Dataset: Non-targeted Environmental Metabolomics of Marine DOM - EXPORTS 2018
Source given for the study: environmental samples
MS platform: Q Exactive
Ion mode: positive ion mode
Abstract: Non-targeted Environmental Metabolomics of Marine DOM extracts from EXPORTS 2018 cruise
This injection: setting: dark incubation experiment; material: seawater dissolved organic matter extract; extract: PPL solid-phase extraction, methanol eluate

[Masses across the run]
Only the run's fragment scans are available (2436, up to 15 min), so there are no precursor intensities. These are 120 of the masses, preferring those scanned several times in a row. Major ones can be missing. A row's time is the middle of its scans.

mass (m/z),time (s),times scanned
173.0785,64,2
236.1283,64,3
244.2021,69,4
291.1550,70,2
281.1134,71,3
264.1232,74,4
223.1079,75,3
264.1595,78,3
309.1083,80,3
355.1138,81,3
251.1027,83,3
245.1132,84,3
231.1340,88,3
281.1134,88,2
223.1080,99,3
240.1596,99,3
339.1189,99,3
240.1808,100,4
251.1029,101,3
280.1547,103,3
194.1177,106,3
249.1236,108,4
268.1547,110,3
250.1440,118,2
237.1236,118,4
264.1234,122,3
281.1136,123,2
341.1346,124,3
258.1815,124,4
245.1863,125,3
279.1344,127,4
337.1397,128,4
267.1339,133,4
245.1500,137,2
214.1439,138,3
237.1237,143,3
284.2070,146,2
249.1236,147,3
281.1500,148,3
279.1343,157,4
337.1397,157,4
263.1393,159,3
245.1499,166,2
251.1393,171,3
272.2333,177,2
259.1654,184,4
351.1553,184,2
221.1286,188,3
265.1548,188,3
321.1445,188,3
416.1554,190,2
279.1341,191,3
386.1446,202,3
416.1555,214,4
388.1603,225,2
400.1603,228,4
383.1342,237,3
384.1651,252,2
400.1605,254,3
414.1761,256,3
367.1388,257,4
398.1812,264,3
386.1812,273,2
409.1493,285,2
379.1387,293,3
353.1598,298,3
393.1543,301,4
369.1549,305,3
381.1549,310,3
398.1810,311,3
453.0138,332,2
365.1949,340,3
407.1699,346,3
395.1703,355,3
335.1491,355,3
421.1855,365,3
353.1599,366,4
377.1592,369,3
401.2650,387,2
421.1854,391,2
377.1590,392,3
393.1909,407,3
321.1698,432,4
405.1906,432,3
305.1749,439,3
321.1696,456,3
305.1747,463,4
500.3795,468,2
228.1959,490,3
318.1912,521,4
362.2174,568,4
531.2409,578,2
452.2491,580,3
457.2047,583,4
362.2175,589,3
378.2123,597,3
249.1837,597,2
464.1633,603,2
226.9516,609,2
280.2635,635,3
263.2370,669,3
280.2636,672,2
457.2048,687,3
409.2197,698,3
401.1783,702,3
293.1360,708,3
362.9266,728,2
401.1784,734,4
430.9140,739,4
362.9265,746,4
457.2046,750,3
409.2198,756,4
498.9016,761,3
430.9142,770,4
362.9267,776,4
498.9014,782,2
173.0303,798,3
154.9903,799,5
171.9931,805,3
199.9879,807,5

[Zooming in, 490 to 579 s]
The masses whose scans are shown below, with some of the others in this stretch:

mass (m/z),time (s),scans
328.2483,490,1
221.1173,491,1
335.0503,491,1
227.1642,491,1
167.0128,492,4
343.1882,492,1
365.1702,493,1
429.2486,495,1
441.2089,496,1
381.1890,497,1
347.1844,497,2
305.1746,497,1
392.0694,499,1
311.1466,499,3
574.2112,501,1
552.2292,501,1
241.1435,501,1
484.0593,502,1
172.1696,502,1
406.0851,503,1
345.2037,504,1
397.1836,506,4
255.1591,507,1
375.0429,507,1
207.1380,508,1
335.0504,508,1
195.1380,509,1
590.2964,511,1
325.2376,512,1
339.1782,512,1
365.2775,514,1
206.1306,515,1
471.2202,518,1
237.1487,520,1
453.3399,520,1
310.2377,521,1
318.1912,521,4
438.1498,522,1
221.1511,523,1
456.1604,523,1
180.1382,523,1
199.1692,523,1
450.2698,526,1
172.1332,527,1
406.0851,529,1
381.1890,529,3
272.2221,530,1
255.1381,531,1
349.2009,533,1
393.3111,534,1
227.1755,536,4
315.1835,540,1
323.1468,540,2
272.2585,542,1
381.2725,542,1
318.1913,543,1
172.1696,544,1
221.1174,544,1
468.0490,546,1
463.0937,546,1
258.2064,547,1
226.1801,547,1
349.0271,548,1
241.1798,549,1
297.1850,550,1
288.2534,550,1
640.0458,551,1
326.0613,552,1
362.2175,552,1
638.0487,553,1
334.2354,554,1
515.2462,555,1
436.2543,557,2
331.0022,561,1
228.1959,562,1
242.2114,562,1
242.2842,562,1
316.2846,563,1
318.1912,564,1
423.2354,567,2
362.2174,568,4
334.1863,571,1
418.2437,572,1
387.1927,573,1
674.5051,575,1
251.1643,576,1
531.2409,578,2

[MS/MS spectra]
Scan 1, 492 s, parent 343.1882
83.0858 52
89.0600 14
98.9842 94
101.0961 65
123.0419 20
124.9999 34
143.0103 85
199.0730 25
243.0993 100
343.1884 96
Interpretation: Tentatively bis(2-butoxyethyl) 2-hydroxyethyl phosphate, CCCCOCCOP(=O)(OCCO)OCCOCCCC (C14H31O7P, [M+H]+). (p = 0.61).
Candidates for C14H31O7P [M+H]+, with the chance of each:
  bis(2-butoxyethyl) 2-hydroxyethyl phosphate, CCCCOCCOP(=O)(OCCO)OCCOCCCC, p=0.61
  CCCCOCCOCCOP(=O)(O)OCCOCCCC (in silico), p=0.05
  none of these, p=0.34
Peaks:
  m/z 83.0858 C6H11+
  m/z 89.0600 C4H9O2+
  m/z 98.9842 H4O4P+
  m/z 101.0961 C6H13O+
  m/z 124.9999 C2H6O4P+
  m/z 143.0103 C2H8O5P+
  m/z 199.0730 C6H16O5P+ (C8H16O2 lost)
  m/z 243.0993 C8H20O6P+ (C6H12O lost)
  m/z 343.1884 precursor

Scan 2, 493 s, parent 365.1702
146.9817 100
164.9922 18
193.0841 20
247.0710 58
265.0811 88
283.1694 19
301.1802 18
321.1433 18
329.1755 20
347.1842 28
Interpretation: Elutes with scan 1, and the two masses fit one molecule, C14H31O7P, as [M+H]+ there and [M+Na]+ here. Without that clue: Candidate ion formulas, none certain: C14H31NaO7P+, score 0.27.

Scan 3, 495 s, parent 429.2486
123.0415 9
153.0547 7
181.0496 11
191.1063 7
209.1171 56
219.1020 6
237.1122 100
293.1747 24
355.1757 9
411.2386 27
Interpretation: Ion formula C22H37O8+; adduct and structure open. (p = 0.98).
Peaks:
  m/z 153.0547 C8H9O3+
  m/z 181.0496 C9H9O4+
  m/z 191.1063 C12H15O2+
  m/z 209.1171 C12H17O3+
  m/z 219.1020 C13H15O3+
  m/z 237.1122 C13H17O4+ (C9H20O4 lost)
  m/z 293.1747 C17H25O4+ (C5H12O4 lost)
  m/z 355.1757 C18H27O7+ (C4H10O lost)
  m/z 411.2386 C22H35O7+ (H2O lost)

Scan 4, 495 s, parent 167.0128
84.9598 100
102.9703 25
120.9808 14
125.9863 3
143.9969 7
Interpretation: Reads as inorganic or metal-containing ion. (p = 0.80)

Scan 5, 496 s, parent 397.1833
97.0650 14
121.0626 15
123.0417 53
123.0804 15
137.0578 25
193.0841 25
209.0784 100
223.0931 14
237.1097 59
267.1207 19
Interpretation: C18H30NaO8+; most likely C18H30O8 as [M+Na]+. No structure assigned. (p = 0.86).
Peaks:
  m/z 97.0650 C6H9O+
  m/z 121.0626 C6H10NaO+
  m/z 123.0417 C5H8NaO2+
  m/z 137.0578 C6H10NaO2+
  m/z 193.0841 C9H14NaO3+
  m/z 209.0784 C9H14NaO4+ (C9H16O4 lost)
  m/z 237.1097 C11H18NaO4+ (C7H12O4 lost)
  m/z 267.1207 C12H20NaO5+ (C6H10O3 lost)

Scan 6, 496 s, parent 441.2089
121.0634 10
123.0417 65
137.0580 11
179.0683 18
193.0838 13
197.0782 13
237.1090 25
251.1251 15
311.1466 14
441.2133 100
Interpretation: Not annotated.

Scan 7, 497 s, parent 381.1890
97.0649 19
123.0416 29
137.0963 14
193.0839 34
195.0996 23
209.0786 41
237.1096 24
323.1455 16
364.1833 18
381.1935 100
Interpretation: Low-mass fragments fit 137.0963 C9H13O+, 97.0649 C6H9O+. Candidate ion formulas, none certain: C18H30NaO7+, score 0.15.

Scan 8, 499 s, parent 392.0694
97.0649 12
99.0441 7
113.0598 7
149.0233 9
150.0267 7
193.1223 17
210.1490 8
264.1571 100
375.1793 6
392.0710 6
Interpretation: Low-mass fragments fit 113.0598 C6H9O2+, 99.0441 C5H7O2+, 97.0649 C6H9O+.

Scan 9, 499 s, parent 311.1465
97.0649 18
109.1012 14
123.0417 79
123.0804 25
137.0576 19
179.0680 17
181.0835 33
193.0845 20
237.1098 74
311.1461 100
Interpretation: Best ion formula, uncertain: C14H24NaO6+. (p = 0.77).
Peaks:
  m/z 97.0649 C6H9O+
  m/z 109.1012 C8H13+
  m/z 123.0417 C5H8NaO2+ (C9H16O4 lost)
  m/z 137.0576 C6H10NaO2+ (C8H14O4 lost)
  m/z 179.0680 C8H12NaO3+ (C6H12O3 lost)
  m/z 181.0835 C8H14NaO3+ (C6H10O3 lost)
  m/z 193.0845 C9H14NaO3+ (C5H10O3 lost)
  m/z 237.1098 C11H18NaO4+ (C3H6O2 lost)
  m/z 311.1461 precursor

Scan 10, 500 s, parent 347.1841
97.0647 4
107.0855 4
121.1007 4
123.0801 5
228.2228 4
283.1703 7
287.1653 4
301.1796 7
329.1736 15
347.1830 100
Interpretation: Losses from the precursor: H2O to 329.1736, CH2O2 to 301.1796. Low-mass fragments fit 107.0855 C8H11+, 97.0647 C6H9O+.

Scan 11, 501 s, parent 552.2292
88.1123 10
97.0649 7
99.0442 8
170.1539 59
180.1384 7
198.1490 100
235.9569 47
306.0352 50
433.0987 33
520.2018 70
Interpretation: Low-mass fragments fit 170.1539 C10H20NO+, 99.0442 C5H7O2+, 97.0649 C6H9O+, 88.1123 C5H14N+.

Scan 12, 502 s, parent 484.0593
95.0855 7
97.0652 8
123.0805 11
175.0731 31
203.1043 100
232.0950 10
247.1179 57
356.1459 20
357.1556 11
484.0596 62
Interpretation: Low-mass fragments fit 97.0652 C6H9O+, 95.0855 C7H11+.

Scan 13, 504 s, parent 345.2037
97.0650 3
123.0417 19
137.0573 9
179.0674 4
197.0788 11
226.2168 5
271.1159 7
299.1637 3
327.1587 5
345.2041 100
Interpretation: Best ion formula, uncertain: C19H30NaO4+. This spectrum alone may not be enough to confirm it. (p = 0.59).
Peaks:
  m/z 97.0650 C6H9O+
  m/z 123.0417 C5H8NaO2+
  m/z 137.0573 C6H10NaO2+
  m/z 179.0674 C8H12NaO3+ (C11H18O lost)
  m/z 197.0788 C8H14NaO4+ (C11H16 lost)
  m/z 345.2041 precursor

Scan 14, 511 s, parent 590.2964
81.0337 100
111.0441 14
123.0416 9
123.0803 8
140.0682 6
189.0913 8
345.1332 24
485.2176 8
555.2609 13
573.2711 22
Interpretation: C31H44NO10+; most likely C31H40O10 as [M+NH4]+. No structure assigned. (p = 0.87).
Peaks:
  m/z 81.0337 C5H5O+
  m/z 111.0441 C6H7O2+
  m/z 189.0913 C12H13O2+
  m/z 345.1332 C19H21O6+
  m/z 485.2176 C27H33O8+ (C4H11NO2 lost)
  m/z 555.2609 C31H39O9+ (H2O + NH3 lost)
  m/z 573.2711 C31H41O10+ (NH3 lost)

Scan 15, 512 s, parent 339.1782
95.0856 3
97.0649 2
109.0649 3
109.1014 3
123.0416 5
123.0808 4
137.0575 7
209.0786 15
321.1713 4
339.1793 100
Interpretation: C16H28NaO6+; most likely C16H28O6 as [M+Na]+. No structure assigned. This scan alone may not settle the call. (p = 0.86).
Peaks:
  m/z 95.0856 C7H11+
  m/z 97.0649 C6H9O+
  m/z 109.0649 C7H9O+
  m/z 109.1014 C8H13+
  m/z 123.0416 C5H8NaO2+
  m/z 137.0575 C6H10NaO2+
  m/z 209.0786 C9H14NaO4+ (C7H14O2 lost)
  m/z 339.1793 precursor

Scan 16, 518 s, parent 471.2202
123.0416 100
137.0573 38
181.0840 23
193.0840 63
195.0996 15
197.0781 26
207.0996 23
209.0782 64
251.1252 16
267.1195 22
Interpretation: C21H36NaO10+; most likely C21H36O10 as [M+Na]+. No structure assigned. This scan alone may not settle the call. (p = 0.88).
Peaks:
  m/z 123.0416 C5H8NaO2+
  m/z 137.0573 C6H10NaO2+
  m/z 181.0840 C8H14NaO3+
  m/z 193.0840 C9H14NaO3+
  m/z 195.0996 C9H16NaO3+
  m/z 197.0781 C8H14NaO4+
  m/z 207.0996 C10H16NaO3+
  m/z 209.0782 C9H14NaO4+
  m/z 251.1252 C12H20NaO4+

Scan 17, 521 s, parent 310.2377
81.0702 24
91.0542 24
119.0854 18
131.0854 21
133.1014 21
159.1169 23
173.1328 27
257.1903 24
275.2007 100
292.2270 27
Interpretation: Ion formula C18H32NO3+; adduct and structure open. (p = 1.00).
Peaks:
  m/z 81.0702 C6H9+
  m/z 91.0542 C7H7+
  m/z 119.0854 C9H11+ (C9H21NO3 lost)
  m/z 131.0854 C10H11+
  m/z 133.1014 C10H13+ (C8H19NO3 lost)
  m/z 159.1169 C12H15+
  m/z 257.1903 C18H25O+ (2 H2O + NH3 lost)
  m/z 275.2007 C18H27O2+ (H2O + NH3 lost)
  m/z 292.2270 C18H30NO2+ (H2O lost)

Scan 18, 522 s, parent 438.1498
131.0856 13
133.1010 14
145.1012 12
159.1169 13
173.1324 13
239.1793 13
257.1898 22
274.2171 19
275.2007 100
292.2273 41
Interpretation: Low-mass fragments fit 173.1324 C13H17+, 159.1169 C12H15+, 145.1012 C11H13+, 133.1010 C10H13+, 131.0856 C10H11+.

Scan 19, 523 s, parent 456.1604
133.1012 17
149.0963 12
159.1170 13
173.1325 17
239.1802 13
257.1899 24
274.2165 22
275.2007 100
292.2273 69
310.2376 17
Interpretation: Low-mass fragments fit 173.1325 C13H17+, 159.1170 C12H15+, 149.0963 C10H13O+, 133.1012 C10H13+.

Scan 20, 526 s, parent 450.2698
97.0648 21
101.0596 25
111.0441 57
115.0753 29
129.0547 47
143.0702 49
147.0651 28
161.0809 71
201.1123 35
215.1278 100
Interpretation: C21H40NO9+; most likely C21H36O9 as [M+NH4]+. No structure assigned. (p = 0.95).
Peaks:
  m/z 97.0648 C6H9O+
  m/z 101.0596 C5H9O2+
  m/z 111.0441 C6H7O2+
  m/z 115.0753 C6H11O2+
  m/z 129.0547 C6H9O3+
  m/z 143.0702 C7H11O3+
  m/z 147.0651 C6H11O4+
  m/z 161.0809 C7H13O4+
  m/z 201.1123 C10H17O4+
  m/z 215.1278 C11H19O4+

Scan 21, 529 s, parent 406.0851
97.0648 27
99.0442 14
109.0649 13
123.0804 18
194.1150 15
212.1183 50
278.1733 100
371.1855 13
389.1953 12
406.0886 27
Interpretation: Low-mass fragments fit 109.0649 C7H9O+, 99.0442 C5H7O2+, 97.0648 C6H9O+.

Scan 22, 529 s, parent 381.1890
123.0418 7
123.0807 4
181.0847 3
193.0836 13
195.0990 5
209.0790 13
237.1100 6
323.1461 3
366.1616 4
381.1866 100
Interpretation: C18H30NaO7+; most likely C18H30O7 as [M+Na]+. No structure assigned. (p = 0.92).
Peaks:
  m/z 123.0418 C5H8NaO2+
  m/z 181.0847 C8H14NaO3+
  m/z 193.0836 C9H14NaO3+ (C9H16O4 lost)
  m/z 195.0990 C9H16NaO3+ (C9H14O4 lost)
  m/z 209.0790 C9H14NaO4+ (C9H16O3 lost)
  m/z 237.1100 C11H18NaO4+ (C7H12O3 lost)
  m/z 323.1461 C15H24NaO6+ (C3H6O lost)
  m/z 381.1866 precursor

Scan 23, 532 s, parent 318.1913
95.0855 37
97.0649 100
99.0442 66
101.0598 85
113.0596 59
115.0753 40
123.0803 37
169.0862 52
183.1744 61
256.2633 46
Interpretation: C15H28NO6+; most likely C15H24O6 as [M+NH4]+. No structure assigned. (p = 0.91).
Peaks:
  m/z 95.0855 C7H11+
  m/z 97.0649 C6H9O+
  m/z 99.0442 C5H7O2+
  m/z 101.0598 C5H9O2+
  m/z 113.0596 C6H9O2+
  m/z 115.0753 C6H11O2+
  m/z 169.0862 C9H13O3+ (C6H15NO3 lost)
  m/z 183.1744 C12H23O+ (C3H5NO5 lost)

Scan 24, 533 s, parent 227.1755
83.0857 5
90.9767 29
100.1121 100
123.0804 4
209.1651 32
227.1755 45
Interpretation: Ion formula C12H23N2O2+; adduct and structure open. (p = 1.00).
Peaks:
  m/z 83.0857 C6H11+ (C6H12N2O2 lost)
  m/z 100.1121 C6H14N+ (C6H9NO2 lost)
  m/z 209.1651 C12H21N2O+ (H2O lost)
  m/z 227.1755 precursor

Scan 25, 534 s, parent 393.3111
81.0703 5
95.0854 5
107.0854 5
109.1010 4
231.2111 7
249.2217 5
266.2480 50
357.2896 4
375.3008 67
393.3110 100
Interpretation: Ion formula C23H41N2O3+; adduct and structure open. (p = 0.97).
Peaks:
  m/z 81.0703 C6H9+
  m/z 95.0854 C7H11+
  m/z 107.0854 C8H11+
  m/z 109.1010 C8H13+
  m/z 231.2111 C17H27+ (C6H14N2O3 lost)
  m/z 249.2217 C17H29O+ (C6H12N2O2 lost)
  m/z 266.2480 C17H32NO+ (C6H9NO2 lost)
  m/z 357.2896 C23H37N2O+ (2 H2O lost)
  m/z 375.3008 C23H39N2O2+ (H2O lost)
  m/z 393.3110 precursor

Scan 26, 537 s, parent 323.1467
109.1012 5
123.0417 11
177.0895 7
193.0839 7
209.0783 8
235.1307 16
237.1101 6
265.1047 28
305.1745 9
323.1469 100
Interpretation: C15H24NaO6+; most likely C15H24O6 as [M+Na]+. No structure assigned. (p = 0.98).
Candidates for C15H24O6 [M+Na]+, with the chance of each:
  CC1CCC(C(C)(O)C=O)C23OOC(C)(CCC12)OC3O, p=0.15
  CC1CCC2C(C)(O)C(O)OC3OC4(C)CCC1C32OO4, p=0.04
  none of these, p=0.81
Peaks:
  m/z 109.1012 C8H13+
  m/z 123.0417 C5H8NaO2+
  m/z 177.0895 C9H14NaO2+ (C6H10O4 lost)
  m/z 193.0839 C9H14NaO3+ (C6H10O3 lost)
  m/z 209.0783 C9H14NaO4+ (C6H10O2 lost)
  m/z 235.1307 C12H20NaO3+ (C3H4O3 lost)
  m/z 237.1101 C11H18NaO4+ (C4H6O2 lost)
  m/z 265.1047 C12H18NaO5+ (C3H6O lost)
  m/z 323.1469 precursor

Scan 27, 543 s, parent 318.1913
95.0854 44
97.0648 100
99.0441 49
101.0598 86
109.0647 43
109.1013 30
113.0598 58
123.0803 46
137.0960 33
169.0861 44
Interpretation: Ion formula C15H28NO6+; adduct and structure open. (p = 0.97).
Peaks:
  m/z 95.0854 C7H11+
  m/z 97.0648 C6H9O+
  m/z 99.0441 C5H7O2+
  m/z 101.0598 C5H9O2+
  m/z 109.0647 C7H9O+
  m/z 109.1013 C8H13+
  m/z 113.0598 C6H9O2+
  m/z 137.0960 C9H13O+ (C6H15NO5 lost)
  m/z 169.0861 C9H13O3+ (C6H15NO3 lost)

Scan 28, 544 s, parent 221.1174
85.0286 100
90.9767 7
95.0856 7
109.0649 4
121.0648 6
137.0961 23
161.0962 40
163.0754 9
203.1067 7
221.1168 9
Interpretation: Ion formula C13H17O3+; adduct and structure open. (p = 1.00).
Peaks:
  m/z 85.0286 C4H5O2+ (C9H12O lost)
  m/z 95.0856 C7H11+ (C6H6O3 lost)
  m/z 121.0648 C8H9O+ (C5H8O2 lost)
  m/z 137.0961 C9H13O+ (C4H4O2 lost)
  m/z 161.0962 C11H13O+ (C2H4O2 lost)
  m/z 163.0754 C10H11O2+ (C3H6O lost)
  m/z 203.1067 C13H15O2+ (H2O lost)
  m/z 221.1168 precursor

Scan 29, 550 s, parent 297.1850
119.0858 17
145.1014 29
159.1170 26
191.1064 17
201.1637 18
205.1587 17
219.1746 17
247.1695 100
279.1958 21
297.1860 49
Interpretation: Ion formula C20H25O2+; adduct and structure open. (p = 1.00).
Peaks:
  m/z 119.0858 C9H11+ (C11H14O2 lost)
  m/z 145.1014 C11H13+ (C9H12O2 lost)
  m/z 159.1170 C12H15+ (C8H10O2 lost)
  m/z 191.1064 C12H15O2+ (C8H10 lost)
  m/z 201.1637 C15H21+ (C5H4O2 lost)
  m/z 205.1587 C14H21O+ (C6H4O lost)
  m/z 247.1695 C16H23O2+ (C4H2 lost)
  m/z 297.1860 precursor

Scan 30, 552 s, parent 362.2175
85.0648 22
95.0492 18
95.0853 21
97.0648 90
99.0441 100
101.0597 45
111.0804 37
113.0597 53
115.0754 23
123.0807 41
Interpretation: Ion formula C17H32NO7+; adduct and structure open. (p = 0.98).
Peaks:
  m/z 85.0648 C5H9O+
  m/z 95.0492 C6H7O+
  m/z 95.0853 C7H11+
  m/z 97.0648 C6H9O+
  m/z 99.0441 C5H7O2+
  m/z 101.0597 C5H9O2+
  m/z 111.0804 C7H11O+
  m/z 113.0597 C6H9O2+
  m/z 115.0754 C6H11O2+

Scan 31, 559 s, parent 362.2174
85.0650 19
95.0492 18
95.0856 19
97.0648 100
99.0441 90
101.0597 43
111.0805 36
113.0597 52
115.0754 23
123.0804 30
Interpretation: Ion formula C17H32NO7+; adduct and structure open. (p = 0.98).
Peaks:
  m/z 85.0650 C5H9O+
  m/z 95.0492 C6H7O+
  m/z 95.0856 C7H11+
  m/z 97.0648 C6H9O+
  m/z 99.0441 C5H7O2+
  m/z 101.0597 C5H9O2+
  m/z 111.0805 C7H11O+
  m/z 113.0597 C6H9O2+
  m/z 115.0754 C6H11O2+

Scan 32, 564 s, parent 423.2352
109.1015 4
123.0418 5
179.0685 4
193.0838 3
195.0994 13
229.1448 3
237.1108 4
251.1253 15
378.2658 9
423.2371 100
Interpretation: C21H36NaO7+; most likely C21H36O7 as [M+Na]+. No structure assigned. (p = 0.95).
Peaks:
  m/z 109.1015 C8H13+
  m/z 123.0418 C5H8NaO2+
  m/z 179.0685 C8H12NaO3+
  m/z 193.0838 C9H14NaO3+
  m/z 195.0994 C9H16NaO3+
  m/z 237.1108 C11H18NaO4+ (C10H18O3 lost)
  m/z 251.1253 C12H20NaO4+ (C9H16O3 lost)
  m/z 423.2371 precursor

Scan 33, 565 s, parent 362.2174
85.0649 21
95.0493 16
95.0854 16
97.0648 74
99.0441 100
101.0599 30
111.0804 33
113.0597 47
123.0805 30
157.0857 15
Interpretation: Ion formula C17H32NO7+; adduct and structure open. (p = 0.98).
Peaks:
  m/z 85.0649 C5H9O+
  m/z 95.0493 C6H7O+
  m/z 95.0854 C7H11+
  m/z 97.0648 C6H9O+
  m/z 99.0441 C5H7O2+
  m/z 101.0599 C5H9O2+
  m/z 111.0804 C7H11O+
  m/z 113.0597 C6H9O2+
  m/z 157.0857 C8H13O3+

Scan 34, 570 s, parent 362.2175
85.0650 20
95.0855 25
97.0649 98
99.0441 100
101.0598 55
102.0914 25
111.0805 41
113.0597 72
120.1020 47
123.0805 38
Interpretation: Ion formula C17H32NO7+; adduct and structure open. (p = 0.98).
Peaks:
  m/z 85.0650 C5H9O+
  m/z 95.0855 C7H11+
  m/z 97.0649 C6H9O+
  m/z 99.0441 C5H7O2+
  m/z 101.0598 C5H9O2+
  m/z 111.0805 C7H11O+
  m/z 113.0597 C6H9O2+

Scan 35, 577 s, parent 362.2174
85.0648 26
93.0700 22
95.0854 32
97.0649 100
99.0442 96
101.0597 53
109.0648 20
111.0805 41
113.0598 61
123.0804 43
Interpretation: C17H32NO7+; most likely C17H28O7 as [M+NH4]+. No structure assigned. (p = 0.83).
Peaks:
  m/z 85.0648 C5H9O+
  m/z 93.0700 C7H9+
  m/z 95.0854 C7H11+
  m/z 97.0649 C6H9O+
  m/z 99.0442 C5H7O2+
  m/z 101.0597 C5H9O2+
  m/z 109.0648 C7H9O+
  m/z 111.0805 C7H11O+
  m/z 113.0598 C6H9O2+

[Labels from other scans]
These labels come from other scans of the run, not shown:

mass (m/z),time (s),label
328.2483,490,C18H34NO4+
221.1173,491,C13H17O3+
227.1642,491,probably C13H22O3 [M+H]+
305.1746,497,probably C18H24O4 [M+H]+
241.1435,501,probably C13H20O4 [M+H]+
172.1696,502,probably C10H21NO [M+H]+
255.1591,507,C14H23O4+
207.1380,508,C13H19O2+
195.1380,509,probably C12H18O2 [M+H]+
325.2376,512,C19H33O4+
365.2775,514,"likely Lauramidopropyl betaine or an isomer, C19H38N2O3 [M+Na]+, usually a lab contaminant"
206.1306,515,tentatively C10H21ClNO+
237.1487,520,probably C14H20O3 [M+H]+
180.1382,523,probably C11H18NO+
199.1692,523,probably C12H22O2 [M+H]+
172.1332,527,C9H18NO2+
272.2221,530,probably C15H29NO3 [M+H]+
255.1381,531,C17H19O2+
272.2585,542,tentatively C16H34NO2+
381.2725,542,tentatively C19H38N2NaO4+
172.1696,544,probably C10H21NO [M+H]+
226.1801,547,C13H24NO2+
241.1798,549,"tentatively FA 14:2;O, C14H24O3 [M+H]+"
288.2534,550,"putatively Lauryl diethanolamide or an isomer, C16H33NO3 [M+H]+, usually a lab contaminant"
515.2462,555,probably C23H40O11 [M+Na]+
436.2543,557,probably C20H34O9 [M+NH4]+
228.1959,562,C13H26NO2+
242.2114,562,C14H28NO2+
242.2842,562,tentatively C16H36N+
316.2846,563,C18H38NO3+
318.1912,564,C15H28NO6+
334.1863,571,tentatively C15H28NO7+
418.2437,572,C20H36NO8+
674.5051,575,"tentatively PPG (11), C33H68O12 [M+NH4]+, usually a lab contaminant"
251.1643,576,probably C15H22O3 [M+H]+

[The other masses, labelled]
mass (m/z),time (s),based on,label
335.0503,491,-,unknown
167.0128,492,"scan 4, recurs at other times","probably an inorganic or metal-containing ion (perhaps background, or a peak's tail)"
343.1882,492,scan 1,"tentatively bis(2-butoxyethyl) 2-hydroxyethyl phosphate, C14H31O7P [M+H]+, usually a lab contaminant"
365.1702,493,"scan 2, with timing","probably [M+Na]+ of the molecule that gives 343.1882 (tentatively bis(2-butoxyethyl) 2-hydroxyethyl phosphate), usually a lab contaminant"
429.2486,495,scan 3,C22H37O8+
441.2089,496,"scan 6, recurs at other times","unknown (perhaps background, or a peak's tail)"
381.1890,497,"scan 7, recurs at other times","unknown (perhaps background, or a peak's tail)"
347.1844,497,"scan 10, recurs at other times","unknown (perhaps background, or a peak's tail)"
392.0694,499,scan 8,unknown
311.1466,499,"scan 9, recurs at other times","tentatively C14H24NaO6+ (perhaps background, or a peak's tail)"
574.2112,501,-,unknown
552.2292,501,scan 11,unknown
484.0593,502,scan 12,unknown
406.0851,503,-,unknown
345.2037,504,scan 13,tentatively C19H30NaO4+
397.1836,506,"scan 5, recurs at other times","probably C18H30O8 [M+Na]+ (perhaps background, or a peak's tail)"
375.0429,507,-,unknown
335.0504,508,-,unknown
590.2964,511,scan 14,probably C31H40O10 [M+NH4]+
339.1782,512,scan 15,probably C16H28O6 [M+Na]+
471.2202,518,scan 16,probably C21H36O10 [M+Na]+
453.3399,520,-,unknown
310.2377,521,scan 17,C18H32NO3+
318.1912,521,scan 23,probably C15H24O6 [M+NH4]+
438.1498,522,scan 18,unknown
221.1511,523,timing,probably [M+Na]+ of the molecule that gives 199.1692 (C12H22O2)
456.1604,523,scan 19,unknown
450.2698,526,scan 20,probably C21H36O9 [M+NH4]+
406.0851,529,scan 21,unknown
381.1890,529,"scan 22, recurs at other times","probably C18H30O7 [M+Na]+ (perhaps background, or a peak's tail)"
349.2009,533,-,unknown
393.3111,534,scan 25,C23H41N2O3+
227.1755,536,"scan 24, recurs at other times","C12H23N2O2+ (perhaps background, or a peak's tail)"
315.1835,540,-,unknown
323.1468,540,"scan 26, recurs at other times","probably C15H24O6 [M+Na]+ (perhaps background, or a peak's tail)"
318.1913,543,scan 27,C15H28NO6+
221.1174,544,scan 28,C13H17O3+
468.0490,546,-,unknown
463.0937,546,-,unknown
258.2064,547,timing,probably [M+NH4]+ of the molecule that gives 241.1798 (tentatively FA 14:2;O)
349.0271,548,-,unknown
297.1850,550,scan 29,C20H25O2+
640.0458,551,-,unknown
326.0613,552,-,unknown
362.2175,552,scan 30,C17H32NO7+
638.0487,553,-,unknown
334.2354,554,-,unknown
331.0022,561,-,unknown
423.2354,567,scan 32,probably C21H36O7 [M+Na]+
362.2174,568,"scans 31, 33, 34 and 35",probably C17H28O7 [M+NH4]+
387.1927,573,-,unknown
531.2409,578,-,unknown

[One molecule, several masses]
- At 492 s, 2 masses probably come from one molecule, tentatively bis(2-butoxyethyl) 2-hydroxyethyl phosphate (C14H31O7P), usually a lab contaminant: 343.1882 [M+H]+ and 365.1702 [M+Na]+.
- At 523 s, 2 masses probably come from one molecule, C12H22O2: 199.1692 [M+H]+ and 221.1511 [M+Na]+.
- At 549 s, 2 masses probably come from one molecule, tentatively FA 14:2;O (C14H24O3): 241.1798 [M+H]+ and 258.2064 [M+NH4]+.